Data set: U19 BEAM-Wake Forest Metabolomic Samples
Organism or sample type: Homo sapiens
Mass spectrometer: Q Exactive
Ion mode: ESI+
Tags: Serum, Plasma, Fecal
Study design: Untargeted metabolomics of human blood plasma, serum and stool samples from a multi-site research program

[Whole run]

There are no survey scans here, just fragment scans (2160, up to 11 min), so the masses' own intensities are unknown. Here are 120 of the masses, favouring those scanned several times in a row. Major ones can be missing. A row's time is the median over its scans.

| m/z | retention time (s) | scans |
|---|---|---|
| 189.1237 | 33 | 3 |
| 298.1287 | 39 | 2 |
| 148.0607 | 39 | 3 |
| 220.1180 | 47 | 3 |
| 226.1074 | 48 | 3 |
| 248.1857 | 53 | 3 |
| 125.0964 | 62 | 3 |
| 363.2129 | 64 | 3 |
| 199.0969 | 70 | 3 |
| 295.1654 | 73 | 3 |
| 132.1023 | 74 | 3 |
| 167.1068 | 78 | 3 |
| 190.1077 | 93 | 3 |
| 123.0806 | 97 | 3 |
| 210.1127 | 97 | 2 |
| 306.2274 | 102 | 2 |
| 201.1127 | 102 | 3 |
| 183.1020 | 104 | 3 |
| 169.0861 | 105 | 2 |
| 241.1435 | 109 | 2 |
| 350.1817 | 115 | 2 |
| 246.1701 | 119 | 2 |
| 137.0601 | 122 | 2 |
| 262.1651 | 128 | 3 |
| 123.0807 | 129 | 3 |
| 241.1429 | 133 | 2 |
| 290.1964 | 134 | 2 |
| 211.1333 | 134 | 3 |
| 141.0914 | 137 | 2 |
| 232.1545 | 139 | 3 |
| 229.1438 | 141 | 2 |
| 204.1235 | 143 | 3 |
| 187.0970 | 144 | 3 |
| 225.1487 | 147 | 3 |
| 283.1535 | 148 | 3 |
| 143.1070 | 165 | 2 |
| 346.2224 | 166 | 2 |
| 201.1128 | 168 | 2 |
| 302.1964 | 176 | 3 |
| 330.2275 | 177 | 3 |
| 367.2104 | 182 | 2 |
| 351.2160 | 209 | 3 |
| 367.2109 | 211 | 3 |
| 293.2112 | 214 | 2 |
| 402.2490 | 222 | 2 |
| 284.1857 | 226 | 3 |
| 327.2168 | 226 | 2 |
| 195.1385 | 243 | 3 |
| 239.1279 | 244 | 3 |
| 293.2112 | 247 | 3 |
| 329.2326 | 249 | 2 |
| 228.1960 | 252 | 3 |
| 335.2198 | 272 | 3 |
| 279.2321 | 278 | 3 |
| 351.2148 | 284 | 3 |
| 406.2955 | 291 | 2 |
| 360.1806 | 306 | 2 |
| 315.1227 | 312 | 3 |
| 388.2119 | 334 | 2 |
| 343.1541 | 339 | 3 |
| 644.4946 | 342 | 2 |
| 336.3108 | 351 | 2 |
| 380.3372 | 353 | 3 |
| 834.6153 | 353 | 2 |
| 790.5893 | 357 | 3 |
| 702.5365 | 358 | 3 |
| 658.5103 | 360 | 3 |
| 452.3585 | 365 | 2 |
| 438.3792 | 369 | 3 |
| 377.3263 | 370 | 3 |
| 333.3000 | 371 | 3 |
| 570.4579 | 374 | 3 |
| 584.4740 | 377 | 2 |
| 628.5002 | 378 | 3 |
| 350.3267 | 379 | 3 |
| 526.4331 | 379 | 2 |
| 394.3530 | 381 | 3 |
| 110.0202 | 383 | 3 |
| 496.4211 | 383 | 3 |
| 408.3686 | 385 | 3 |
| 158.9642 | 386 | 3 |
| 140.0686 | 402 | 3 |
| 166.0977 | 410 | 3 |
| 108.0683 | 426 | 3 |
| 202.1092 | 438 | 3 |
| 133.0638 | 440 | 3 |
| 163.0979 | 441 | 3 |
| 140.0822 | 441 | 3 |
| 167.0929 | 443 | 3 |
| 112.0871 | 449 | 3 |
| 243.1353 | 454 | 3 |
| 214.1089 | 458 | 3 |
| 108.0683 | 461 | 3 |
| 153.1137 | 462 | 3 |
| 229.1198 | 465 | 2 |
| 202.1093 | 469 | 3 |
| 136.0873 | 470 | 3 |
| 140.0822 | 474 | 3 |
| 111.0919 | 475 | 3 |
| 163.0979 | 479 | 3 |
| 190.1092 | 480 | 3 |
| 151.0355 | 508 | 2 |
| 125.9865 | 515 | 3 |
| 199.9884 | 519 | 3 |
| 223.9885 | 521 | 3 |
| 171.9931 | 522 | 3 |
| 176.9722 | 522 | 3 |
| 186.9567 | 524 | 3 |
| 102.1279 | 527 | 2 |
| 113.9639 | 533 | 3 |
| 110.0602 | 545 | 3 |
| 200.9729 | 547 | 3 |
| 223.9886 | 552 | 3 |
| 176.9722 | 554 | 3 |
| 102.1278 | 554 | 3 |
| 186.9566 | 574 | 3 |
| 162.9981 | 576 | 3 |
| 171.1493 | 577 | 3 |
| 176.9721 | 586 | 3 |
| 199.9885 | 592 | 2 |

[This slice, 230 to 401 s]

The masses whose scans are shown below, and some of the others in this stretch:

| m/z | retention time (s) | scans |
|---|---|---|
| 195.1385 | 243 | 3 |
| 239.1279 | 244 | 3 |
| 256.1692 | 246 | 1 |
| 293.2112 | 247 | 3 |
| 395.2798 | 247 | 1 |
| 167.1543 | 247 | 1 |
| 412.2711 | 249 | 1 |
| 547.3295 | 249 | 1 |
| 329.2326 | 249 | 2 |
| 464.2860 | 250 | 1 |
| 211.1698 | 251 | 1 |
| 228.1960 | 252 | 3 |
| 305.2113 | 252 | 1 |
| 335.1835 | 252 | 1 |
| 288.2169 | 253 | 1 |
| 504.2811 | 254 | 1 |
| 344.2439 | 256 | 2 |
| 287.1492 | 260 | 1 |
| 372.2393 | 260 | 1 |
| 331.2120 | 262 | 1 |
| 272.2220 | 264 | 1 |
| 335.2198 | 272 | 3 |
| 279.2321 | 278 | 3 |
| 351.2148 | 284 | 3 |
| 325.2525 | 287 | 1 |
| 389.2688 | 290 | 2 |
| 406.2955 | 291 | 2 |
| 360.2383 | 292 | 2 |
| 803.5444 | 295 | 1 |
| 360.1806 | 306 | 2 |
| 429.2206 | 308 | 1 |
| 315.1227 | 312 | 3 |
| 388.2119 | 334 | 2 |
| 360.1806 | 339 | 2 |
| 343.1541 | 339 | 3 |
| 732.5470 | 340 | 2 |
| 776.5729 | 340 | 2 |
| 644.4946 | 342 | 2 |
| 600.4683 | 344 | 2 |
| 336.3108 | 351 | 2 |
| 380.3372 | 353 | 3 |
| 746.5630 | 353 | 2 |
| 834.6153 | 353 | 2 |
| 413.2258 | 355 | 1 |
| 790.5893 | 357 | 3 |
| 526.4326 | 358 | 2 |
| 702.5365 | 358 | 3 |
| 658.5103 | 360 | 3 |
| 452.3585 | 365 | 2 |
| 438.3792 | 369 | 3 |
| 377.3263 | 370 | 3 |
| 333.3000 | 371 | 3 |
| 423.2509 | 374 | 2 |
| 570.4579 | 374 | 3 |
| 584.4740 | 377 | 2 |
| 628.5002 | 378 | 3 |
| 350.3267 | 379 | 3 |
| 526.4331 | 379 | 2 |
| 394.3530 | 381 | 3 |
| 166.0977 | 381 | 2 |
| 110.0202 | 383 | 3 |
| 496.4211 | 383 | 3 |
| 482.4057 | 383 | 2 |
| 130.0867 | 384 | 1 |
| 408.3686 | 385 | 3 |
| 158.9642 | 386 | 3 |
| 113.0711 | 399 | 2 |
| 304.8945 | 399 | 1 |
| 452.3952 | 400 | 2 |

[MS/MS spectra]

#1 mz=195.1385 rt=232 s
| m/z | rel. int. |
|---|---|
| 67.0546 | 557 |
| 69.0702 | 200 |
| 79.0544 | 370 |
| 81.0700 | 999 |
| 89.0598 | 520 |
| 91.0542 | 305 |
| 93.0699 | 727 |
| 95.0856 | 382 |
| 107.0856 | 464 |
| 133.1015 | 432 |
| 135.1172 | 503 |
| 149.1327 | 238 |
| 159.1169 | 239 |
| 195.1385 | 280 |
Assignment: The ion is C12H19O2+.
Peaks: 67.0546 = C5H7+ | 69.0702 = C5H9+ | 79.0544 = C6H7+ | 81.0700 = C6H9+ | 91.0542 = C7H7+ | 93.0699 = C7H9+ | 95.0856 = C7H11+ | 107.0856 = C8H11+ (loss of C4H8O2) | 133.1015 = C10H13+ (loss of C2H6O2) | 135.1172 = C10H15+ (loss of C2H4O2) | 149.1327 = C11H17+ (loss of CH2O2) | 159.1169 = C12H15+ (loss of 2 H2O) | 195.1385 = precursor

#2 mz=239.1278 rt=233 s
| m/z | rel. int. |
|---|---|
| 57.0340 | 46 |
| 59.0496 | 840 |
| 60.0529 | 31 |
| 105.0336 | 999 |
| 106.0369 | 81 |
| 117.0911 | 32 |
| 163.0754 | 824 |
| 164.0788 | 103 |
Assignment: C13H19O4+; most likely C13H18O4 as [M+H]+. No structure assigned. Likely class: Benzene and substituted derivatives.
Peaks: 57.0340 = C3H5O+ | 59.0496 = C3H7O+ | 105.0336 = C7H5O+ | 163.0754 = C10H11O2+ (loss of C3H8O2)
Ranked candidates for C13H18O4 [M+H]+: 1-(1-hydroxypropan-2-yloxy)propan-2-yl benzoate, CC(CO)OCC(C)OC(=O)c1ccccc1, p=5% | 3-(3-hydroxypropoxy)propyl benzoate, O=C(OCCCOCCCO)c1ccccc1, p=4% | 1-(2-hydroxypropoxy)propan-2-yl benzoate, CC(O)COCC(C)OC(=O)c1ccccc1, p=3% | not listed, p=88%

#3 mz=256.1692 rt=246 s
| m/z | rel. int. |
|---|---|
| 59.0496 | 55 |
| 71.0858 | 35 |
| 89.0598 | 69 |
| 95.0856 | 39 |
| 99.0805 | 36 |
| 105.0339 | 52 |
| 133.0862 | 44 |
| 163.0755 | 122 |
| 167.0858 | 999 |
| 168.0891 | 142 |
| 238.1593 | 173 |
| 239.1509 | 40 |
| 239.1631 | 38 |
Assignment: Best ion formula, uncertain: C17H22NO+.
Peaks: 59.0496 = C3H7O+ | 105.0339 = C7H5O+ | 167.0858 = C13H11+ (loss of C4H11NO) | 238.1593 = C17H20N+ (loss of H2O)

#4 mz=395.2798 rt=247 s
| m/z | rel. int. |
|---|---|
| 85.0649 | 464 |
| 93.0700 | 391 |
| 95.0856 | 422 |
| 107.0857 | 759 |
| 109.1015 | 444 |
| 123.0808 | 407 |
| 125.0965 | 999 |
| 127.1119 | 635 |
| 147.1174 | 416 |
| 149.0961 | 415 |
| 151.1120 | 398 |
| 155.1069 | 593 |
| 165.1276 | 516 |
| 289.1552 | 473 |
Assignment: The ion is C23H39O5+.
Peaks: 85.0649 = C5H9O+ | 93.0700 = C7H9+ | 95.0856 = C7H11+ | 107.0857 = C8H11+ | 109.1015 = C8H13+ | 123.0808 = C8H11O+ | 125.0965 = C8H13O+ | 127.1119 = C8H15O+ | 147.1174 = C11H15+ | 149.0961 = C10H13O+ | 151.1120 = C10H15O+ | 155.1069 = C9H15O2+ | 165.1276 = C11H17O+

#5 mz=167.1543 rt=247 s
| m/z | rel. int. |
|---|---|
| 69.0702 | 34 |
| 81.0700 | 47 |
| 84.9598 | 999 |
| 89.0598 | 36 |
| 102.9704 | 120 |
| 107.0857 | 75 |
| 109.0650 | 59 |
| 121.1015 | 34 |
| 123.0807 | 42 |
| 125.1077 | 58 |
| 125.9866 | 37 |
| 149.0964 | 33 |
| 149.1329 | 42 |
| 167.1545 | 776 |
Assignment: Best ion formula, uncertain: C10H19N2+. The call may need more than this one scan. Some main peaks are unassigned, so the spectrum may be mixed.

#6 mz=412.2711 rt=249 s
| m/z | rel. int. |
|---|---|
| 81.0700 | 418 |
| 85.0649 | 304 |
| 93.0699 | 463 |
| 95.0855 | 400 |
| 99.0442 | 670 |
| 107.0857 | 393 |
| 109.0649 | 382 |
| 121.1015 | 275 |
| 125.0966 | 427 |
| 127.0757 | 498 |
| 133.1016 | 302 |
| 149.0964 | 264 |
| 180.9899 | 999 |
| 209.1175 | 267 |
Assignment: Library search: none. Formula: undetermined. Low-mass fragments fit 149.0964 C10H13O+, 133.1016 C10H13+, 127.0757 C7H11O2+, 125.0966 C8H13O+, 121.1015 C9H13+, 109.0649 C7H9O+, 107.0857 C8H11+, 99.0442 C5H7O2+, 95.0855 C7H11+, 93.0699 C7H9+, 85.0649 C5H9O+, 81.0700 C6H9+.

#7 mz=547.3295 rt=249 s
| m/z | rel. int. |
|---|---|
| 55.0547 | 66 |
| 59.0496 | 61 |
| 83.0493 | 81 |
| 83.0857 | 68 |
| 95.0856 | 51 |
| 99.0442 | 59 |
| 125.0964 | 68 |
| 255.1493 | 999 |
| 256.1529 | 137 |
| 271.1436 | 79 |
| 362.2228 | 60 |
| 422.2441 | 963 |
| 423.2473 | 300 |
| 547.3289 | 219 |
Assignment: C32H43N4O4+; most likely C32H42N4O4 as [M+H]+. No structure assigned. A better scan would help confirm this.
Peaks: 55.0547 = C4H7+ | 59.0496 = C3H7O+ | 83.0493 = C5H7O+ | 83.0857 = C6H11+ | 95.0856 = C7H11+ | 99.0442 = C5H7O2+ | 125.0964 = C8H13O+ | 255.1493 = C16H19N2O+ | 271.1436 = C16H19N2O2+ | 362.2228 = C23H28N3O+ | 422.2441 = C25H32N3O3+ | 547.3289 = precursor

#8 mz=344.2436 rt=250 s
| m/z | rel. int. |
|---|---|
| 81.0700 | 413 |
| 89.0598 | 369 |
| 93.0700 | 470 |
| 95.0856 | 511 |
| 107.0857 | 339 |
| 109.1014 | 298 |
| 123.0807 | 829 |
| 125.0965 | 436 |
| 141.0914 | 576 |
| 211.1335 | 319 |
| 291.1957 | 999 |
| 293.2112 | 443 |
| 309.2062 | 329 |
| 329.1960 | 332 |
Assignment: Best ion formula, uncertain: C18H34NO5+. Another ion of the same compound would help confirm this.
Peaks: 81.0700 = C6H9+ | 93.0700 = C7H9+ | 95.0856 = C7H11+ | 107.0857 = C8H11+ | 109.1014 = C8H13+ | 123.0807 = C8H11O+ | 125.0965 = C8H13O+ | 141.0914 = C8H13O2+ | 211.1335 = C12H19O3+ | 291.1957 = C18H27O3+ (loss of 2 H2O + NH3) | 309.2062 = C18H29O4+ (loss of H2O + NH3)

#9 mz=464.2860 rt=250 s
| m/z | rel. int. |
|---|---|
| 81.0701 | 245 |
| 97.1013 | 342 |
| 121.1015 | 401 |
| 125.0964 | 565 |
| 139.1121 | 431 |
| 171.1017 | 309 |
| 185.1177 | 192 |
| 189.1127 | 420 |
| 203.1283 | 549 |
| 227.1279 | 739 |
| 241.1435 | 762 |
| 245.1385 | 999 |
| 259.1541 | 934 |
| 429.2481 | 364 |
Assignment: Best ion formula, uncertain: C22H42NO9+.
Peaks: 81.0701 = C6H9+ | 97.1013 = C7H13+ | 121.1015 = C9H13+ | 125.0964 = C8H13O+ | 139.1121 = C9H15O+ | 171.1017 = C9H15O3+ | 185.1177 = C10H17O3+ | 189.1127 = C9H17O4+ | 203.1283 = C10H19O4+ | 227.1279 = C12H19O4+ | 241.1435 = C13H21O4+ | 245.1385 = C12H21O5+ | 259.1541 = C13H23O5+ | 429.2481 = C22H37O8+ (loss of H2O + NH3)

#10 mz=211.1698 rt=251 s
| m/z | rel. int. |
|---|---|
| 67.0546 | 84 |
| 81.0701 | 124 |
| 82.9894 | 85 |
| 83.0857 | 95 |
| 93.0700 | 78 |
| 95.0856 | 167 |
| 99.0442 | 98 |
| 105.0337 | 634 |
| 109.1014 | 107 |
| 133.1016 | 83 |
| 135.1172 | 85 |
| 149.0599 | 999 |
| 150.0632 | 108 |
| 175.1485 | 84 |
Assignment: C13H23O2+; most likely C13H22O2 as [M+H]+. No structure assigned. Some main peaks are unassigned, so the spectrum may be mixed.

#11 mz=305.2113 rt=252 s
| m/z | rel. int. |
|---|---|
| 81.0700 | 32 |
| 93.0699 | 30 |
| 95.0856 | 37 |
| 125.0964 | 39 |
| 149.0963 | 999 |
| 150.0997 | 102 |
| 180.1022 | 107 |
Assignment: C19H29O3+; most likely C19H28O3 as [M+H]+. No structure assigned.
Peaks: 149.0963 = C10H13O+
Ranked candidates for C19H28O3 [M+H]+: Cc1cc(C)c2c(c1C)OC(C)(CCCC(C)C(=O)O)CC2 (in silico), p=15% | not listed, p=85%

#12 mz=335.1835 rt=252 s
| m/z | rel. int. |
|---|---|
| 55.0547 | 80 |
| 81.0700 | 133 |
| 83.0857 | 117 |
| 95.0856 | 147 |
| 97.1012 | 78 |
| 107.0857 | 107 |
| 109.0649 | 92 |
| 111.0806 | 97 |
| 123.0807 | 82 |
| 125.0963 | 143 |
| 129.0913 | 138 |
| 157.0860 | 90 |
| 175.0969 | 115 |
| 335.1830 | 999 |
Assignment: C17H28NaO5+; most likely C17H28O5 as [M+Na]+. No structure assigned.
Peaks: 55.0547 = C4H7+ | 81.0700 = C6H9+ | 83.0857 = C6H11+ | 95.0856 = C7H11+ | 97.1012 = C7H13+ | 107.0857 = C8H11+ | 109.0649 = C7H9O+ | 111.0806 = C7H11O+ | 123.0807 = C8H11O+ | 125.0963 = C8H13O+ | 129.0913 = C7H13O2+ | 157.0860 = C8H13O3+ | 175.0969 = C8H15O4+ | 335.1830 = precursor

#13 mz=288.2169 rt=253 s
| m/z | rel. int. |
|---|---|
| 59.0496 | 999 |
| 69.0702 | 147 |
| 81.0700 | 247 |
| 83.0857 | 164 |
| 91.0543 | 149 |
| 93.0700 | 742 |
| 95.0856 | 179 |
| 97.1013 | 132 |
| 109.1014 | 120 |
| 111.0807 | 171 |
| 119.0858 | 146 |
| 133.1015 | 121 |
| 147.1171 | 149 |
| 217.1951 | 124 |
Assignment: The ion is C15H30NO4+.
Peaks: 59.0496 = C3H7O+ | 69.0702 = C5H9+ | 81.0700 = C6H9+ | 83.0857 = C6H11+ | 91.0543 = C7H7+ | 93.0700 = C7H9+ | 95.0856 = C7H11+ | 97.1013 = C7H13+ | 109.1014 = C8H13+ | 111.0807 = C7H11O+ | 119.0858 = C9H11+ | 133.1015 = C10H13+ | 147.1171 = C11H15+

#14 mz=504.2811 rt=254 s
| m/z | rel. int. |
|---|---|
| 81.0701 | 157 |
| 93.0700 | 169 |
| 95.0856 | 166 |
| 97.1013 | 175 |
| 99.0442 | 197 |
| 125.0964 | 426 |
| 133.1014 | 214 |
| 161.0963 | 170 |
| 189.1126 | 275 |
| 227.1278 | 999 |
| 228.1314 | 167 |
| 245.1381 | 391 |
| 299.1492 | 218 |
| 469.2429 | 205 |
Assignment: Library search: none. Tentative formulas, best first: C24H42NO10+ 0.82. Top candidate: [M+NH4]+ of C24H38O10. Assuming C24H42NO10+: fragments: 469.2429 C24H37O9+, 299.1492 C15H23O6+, 245.1381 C12H21O5+, 227.1278 C12H19O4+, 189.1126 C9H17O4+, 161.0963 C11H13O+, 133.1014 C10H13+, 125.0964 C8H13O+, 99.0442 C5H7O2+, 97.1013 C7H13+, 95.0856 C7H11+, 93.0700 C7H9+, 81.0701 C6H9+.

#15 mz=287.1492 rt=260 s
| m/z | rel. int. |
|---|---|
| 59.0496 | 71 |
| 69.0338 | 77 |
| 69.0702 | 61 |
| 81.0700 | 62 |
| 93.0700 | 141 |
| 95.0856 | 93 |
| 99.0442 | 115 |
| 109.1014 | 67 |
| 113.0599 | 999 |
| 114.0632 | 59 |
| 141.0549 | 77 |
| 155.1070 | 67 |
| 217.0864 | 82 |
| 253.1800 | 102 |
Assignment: C14H23O6+; most likely C14H22O6 as [M+H]+. No structure assigned.
Peaks: 59.0496 = C3H7O+ | 69.0338 = C4H5O+ | 69.0702 = C5H9+ | 81.0700 = C6H9+ | 93.0700 = C7H9+ | 95.0856 = C7H11+ | 99.0442 = C5H7O2+ | 109.1014 = C8H13+ | 113.0599 = C6H9O2+ | 141.0549 = C7H9O3+ | 155.1070 = C9H15O2+ | 217.0864 = C13H13O3+
Ranked candidates for C14H22O6 [M+H]+: C=C(C)C(=O)OCCOCCOCCOC(=O)C(=C)C, p=28% | C=C(C)C(=O)OC(C)OCCOC(C)OC(=O)C(=C)C, p=4% | C=C(C)C(=O)OC(C)OC(C)OC(C)OC(=O)C(=C)C, p=4% | not listed, p=64%

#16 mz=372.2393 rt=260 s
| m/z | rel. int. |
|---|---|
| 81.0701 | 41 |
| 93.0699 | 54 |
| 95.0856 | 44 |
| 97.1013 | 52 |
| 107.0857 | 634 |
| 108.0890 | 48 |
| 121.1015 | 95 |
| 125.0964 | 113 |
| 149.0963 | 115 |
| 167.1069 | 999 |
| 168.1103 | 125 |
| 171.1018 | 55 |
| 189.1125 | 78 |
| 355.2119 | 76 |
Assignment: C19H34NO6+; most likely C19H30O6 as [M+NH4]+. No structure assigned.
Peaks: 81.0701 = C6H9+ | 93.0699 = C7H9+ | 95.0856 = C7H11+ | 97.1013 = C7H13+ | 107.0857 = C8H11+ | 121.1015 = C9H13+ | 125.0964 = C8H13O+ | 149.0963 = C10H13O+ | 167.1069 = C10H15O2+ | 171.1018 = C9H15O3+ | 189.1125 = C9H17O4+ | 355.2119 = C19H31O6+ (loss of NH3)

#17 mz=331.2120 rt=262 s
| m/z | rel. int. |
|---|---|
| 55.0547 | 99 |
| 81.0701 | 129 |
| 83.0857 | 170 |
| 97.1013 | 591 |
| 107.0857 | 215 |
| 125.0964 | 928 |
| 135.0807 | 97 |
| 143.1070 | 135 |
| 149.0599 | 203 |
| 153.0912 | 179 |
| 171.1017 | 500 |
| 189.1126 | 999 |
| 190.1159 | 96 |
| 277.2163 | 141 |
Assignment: C17H31O6+; most likely C17H30O6 as [M+H]+. No structure assigned.
Peaks: 55.0547 = C4H7+ | 81.0701 = C6H9+ | 83.0857 = C6H11+ | 97.1013 = C7H13+ | 107.0857 = C8H11+ | 125.0964 = C8H13O+ | 135.0807 = C9H11O+ | 143.1070 = C8H15O2+ | 149.0599 = C9H9O2+ | 153.0912 = C9H13O2+ | 171.1017 = C9H15O3+ | 189.1126 = C9H17O4+
Ranked candidates for C17H30O6 [M+H]+: O=C(O)CCCCCCCOC(=O)CCCCCCCC(=O)O (in silico), p=10% | not listed, p=90%

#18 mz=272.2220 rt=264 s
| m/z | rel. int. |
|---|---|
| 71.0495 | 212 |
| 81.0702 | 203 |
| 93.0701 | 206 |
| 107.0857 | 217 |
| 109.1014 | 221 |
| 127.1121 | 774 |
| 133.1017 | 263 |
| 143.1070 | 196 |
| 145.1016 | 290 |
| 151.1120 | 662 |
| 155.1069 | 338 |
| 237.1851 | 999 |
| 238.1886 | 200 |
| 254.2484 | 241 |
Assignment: C15H30NO3+; most likely C15H26O3 as [M+NH4]+. No structure assigned.
Peaks: 71.0495 = C4H7O+ | 81.0702 = C6H9+ | 93.0701 = C7H9+ | 107.0857 = C8H11+ | 109.1014 = C8H13+ | 127.1121 = C8H15O+ | 133.1017 = C10H13+ | 143.1070 = C8H15O2+ | 145.1016 = C11H13+ | 155.1069 = C9H15O2+ | 237.1851 = C15H25O2+ (loss of H2O + NH3)

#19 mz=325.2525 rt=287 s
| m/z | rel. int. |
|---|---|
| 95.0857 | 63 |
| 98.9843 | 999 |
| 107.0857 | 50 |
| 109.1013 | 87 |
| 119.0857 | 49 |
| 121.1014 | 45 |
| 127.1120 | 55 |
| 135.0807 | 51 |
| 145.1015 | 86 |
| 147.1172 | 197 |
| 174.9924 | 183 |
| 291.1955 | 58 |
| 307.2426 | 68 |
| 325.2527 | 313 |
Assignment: The ion is C23H33O+. A better scan would help confirm this. Some main peaks are unassigned, so the spectrum may be mixed.

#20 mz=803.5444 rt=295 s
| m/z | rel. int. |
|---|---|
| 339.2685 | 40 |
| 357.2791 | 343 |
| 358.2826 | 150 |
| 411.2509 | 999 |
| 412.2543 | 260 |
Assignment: Best ion formula, uncertain: C48H76NaO8+. Another ion of the same compound would help confirm this.
Peaks: 339.2685 = C24H35O+ | 357.2791 = C24H37O2+ | 411.2509 = C24H36NaO4+

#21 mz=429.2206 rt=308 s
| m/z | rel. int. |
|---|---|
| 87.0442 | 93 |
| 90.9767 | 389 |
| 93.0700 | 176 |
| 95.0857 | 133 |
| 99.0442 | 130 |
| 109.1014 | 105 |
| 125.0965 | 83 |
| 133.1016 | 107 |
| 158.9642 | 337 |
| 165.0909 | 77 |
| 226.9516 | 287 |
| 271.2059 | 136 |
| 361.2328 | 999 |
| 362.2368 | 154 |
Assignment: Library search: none. Formula: undetermined. Low-mass fragments fit 133.1016 C10H13+, 125.0965 C8H13O+, 109.1014 C8H13+, 99.0442 C5H7O2+, 95.0857 C7H11+, 93.0700 C7H9+, 87.0442 C4H7O2+.

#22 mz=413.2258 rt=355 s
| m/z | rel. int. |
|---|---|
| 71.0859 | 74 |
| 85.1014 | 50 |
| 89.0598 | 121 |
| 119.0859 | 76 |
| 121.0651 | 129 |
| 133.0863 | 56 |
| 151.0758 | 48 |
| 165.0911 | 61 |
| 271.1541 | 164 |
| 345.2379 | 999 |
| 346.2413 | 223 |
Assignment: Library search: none. Formula: undetermined. Low-mass fragments fit 133.0863 C6H13O3+, 121.0651 C8H9O+, 119.0859 C9H11+, 89.0598 C4H9O2+, 85.1014 C6H13+, 71.0859 C5H11+.

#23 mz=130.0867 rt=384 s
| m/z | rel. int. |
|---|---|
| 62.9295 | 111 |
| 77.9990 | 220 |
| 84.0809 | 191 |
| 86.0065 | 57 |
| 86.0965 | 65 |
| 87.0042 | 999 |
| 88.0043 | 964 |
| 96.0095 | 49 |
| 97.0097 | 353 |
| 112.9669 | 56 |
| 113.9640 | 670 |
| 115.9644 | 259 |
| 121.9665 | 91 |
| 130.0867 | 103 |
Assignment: Best ion formula, uncertain: C6H12NO2+. Some main peaks are unassigned, so the spectrum may be mixed.

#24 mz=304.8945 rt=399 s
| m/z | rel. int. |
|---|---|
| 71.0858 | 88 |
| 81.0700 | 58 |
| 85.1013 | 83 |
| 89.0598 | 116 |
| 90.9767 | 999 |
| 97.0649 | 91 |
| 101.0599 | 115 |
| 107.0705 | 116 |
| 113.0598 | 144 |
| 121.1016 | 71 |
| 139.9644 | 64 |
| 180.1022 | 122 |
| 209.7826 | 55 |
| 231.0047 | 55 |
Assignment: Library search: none. Formula: undetermined. Low-mass fragments fit 101.0599 C5H9O2+, 97.0649 C6H9O+, 89.0598 C4H9O2+, 85.1013 C6H13+, 81.0700 C6H9+, 71.0858 C5H11+.

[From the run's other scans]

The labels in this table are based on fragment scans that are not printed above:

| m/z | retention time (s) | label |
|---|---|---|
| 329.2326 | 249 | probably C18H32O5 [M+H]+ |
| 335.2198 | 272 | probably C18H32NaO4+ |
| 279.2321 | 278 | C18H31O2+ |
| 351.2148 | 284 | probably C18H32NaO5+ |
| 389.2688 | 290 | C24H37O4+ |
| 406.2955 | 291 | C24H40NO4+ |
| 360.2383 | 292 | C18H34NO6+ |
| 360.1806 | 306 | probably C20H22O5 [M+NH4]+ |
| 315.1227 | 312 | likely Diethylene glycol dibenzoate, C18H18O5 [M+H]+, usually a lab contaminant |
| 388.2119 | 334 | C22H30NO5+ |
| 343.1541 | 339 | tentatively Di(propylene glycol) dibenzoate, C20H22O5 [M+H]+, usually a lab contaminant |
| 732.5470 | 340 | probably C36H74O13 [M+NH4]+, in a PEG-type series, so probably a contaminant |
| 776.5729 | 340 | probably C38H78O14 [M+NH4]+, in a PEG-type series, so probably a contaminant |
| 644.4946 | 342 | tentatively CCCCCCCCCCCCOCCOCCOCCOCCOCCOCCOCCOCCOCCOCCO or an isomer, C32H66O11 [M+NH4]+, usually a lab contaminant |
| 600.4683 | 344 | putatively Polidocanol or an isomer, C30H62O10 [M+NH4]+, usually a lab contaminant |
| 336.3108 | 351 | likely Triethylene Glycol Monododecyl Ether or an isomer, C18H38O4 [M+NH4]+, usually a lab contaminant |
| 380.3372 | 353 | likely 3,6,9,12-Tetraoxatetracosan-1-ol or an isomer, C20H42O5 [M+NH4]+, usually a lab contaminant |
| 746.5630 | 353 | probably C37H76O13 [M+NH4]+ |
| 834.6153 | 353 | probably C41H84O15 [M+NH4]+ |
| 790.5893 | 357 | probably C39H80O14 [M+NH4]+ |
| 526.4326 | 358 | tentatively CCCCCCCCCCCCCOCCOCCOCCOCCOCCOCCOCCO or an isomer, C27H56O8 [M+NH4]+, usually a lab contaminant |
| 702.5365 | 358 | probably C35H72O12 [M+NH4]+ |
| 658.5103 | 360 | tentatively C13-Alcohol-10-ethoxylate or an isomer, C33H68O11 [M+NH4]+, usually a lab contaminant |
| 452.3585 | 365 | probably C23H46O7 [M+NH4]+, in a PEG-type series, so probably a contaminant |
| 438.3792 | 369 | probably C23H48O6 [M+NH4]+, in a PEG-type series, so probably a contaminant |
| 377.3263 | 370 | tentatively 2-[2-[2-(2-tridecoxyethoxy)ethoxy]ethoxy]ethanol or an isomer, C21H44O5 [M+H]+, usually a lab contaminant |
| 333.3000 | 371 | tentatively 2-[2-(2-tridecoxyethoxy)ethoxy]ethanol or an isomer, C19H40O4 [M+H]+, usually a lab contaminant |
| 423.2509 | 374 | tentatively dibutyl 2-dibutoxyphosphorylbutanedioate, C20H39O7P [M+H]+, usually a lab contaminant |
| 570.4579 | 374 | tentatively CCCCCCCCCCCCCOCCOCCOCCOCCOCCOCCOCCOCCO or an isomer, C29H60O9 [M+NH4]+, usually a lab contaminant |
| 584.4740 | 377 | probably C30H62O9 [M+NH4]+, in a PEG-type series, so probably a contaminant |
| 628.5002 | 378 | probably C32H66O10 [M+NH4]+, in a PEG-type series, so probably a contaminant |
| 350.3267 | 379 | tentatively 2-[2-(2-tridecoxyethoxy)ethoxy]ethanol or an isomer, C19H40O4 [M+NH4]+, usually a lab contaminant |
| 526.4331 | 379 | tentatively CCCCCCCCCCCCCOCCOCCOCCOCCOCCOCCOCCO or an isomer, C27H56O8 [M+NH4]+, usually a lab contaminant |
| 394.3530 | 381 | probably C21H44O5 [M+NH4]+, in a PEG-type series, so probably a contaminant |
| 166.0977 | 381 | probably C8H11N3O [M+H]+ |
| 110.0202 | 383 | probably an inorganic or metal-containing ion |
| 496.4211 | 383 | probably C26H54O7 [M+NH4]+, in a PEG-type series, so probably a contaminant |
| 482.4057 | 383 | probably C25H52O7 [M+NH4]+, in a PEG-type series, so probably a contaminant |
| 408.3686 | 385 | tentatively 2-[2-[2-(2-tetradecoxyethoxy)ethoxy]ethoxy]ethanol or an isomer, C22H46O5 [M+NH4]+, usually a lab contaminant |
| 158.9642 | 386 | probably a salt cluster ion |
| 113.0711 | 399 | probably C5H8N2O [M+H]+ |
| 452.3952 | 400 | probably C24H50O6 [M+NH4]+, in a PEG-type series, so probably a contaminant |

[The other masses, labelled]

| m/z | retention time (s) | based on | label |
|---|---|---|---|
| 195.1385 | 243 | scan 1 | C12H19O2+ |
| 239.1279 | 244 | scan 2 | probably C13H18O4 [M+H]+ |
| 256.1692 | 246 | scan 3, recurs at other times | tentatively C17H22NO+ (perhaps background, or a peak's tail) |
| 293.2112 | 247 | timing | probably [M+H-2H2O]+ of the molecule that gives 329.2326 (C18H32O5) |
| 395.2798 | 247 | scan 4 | C23H39O5+ |
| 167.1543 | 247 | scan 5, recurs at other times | tentatively C10H19N2+ (the spectrum may be mixed) (perhaps background, or a peak's tail) |
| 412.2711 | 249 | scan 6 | unassigned |
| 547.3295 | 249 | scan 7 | probably C32H42N4O4 [M+H]+ |
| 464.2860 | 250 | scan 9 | tentatively C22H42NO9+ |
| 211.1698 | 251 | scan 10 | probably C13H22O2 [M+H]+ (the spectrum may be mixed) |
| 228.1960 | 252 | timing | probably [M+NH4]+ of the molecule that gives 211.1698 (C13H22O2) |
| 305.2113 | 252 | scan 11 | probably C19H28O3 [M+H]+ |
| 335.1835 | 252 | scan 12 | probably C17H28O5 [M+Na]+ |
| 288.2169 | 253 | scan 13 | C15H30NO4+ |
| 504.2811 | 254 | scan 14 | unassigned |
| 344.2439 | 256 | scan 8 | tentatively C18H34NO5+ |
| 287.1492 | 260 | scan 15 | probably C14H22O6 [M+H]+ |
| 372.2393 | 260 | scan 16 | probably C19H30O6 [M+NH4]+ |
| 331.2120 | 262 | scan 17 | probably C17H30O6 [M+H]+ |
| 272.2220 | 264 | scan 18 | probably C15H26O3 [M+NH4]+ |
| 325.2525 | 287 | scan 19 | probably C23H33O+ (the spectrum may be mixed) |
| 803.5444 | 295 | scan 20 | tentatively C48H76NaO8+ |
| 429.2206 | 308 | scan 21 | unassigned |
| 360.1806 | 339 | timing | probably [M+NH4]+ of the molecule that gives 343.1541 (tentatively Di(propylene glycol) dibenzoate), usually a lab contaminant |
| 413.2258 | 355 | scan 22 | unassigned |
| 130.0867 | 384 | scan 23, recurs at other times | tentatively C6H12NO2+ (the spectrum may be mixed) (perhaps background, or a peak's tail) |
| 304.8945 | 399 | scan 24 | unassigned |

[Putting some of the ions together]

- At 249 s, 2 masses probably come from one molecule, C18H32O5: 329.2326 [M+H]+ and 293.2112 [M+H-2H2O]+.
- At 251 s, 2 masses probably come from one molecule, C13H22O2: 211.1698 [M+H]+ and 228.1960 [M+NH4]+.
- At 339 s, 2 masses probably come from one molecule, tentatively Di(propylene glycol) dibenzoate (C20H22O5), usually a lab contaminant: 343.1541 [M+H]+ and 360.1806 [M+NH4]+.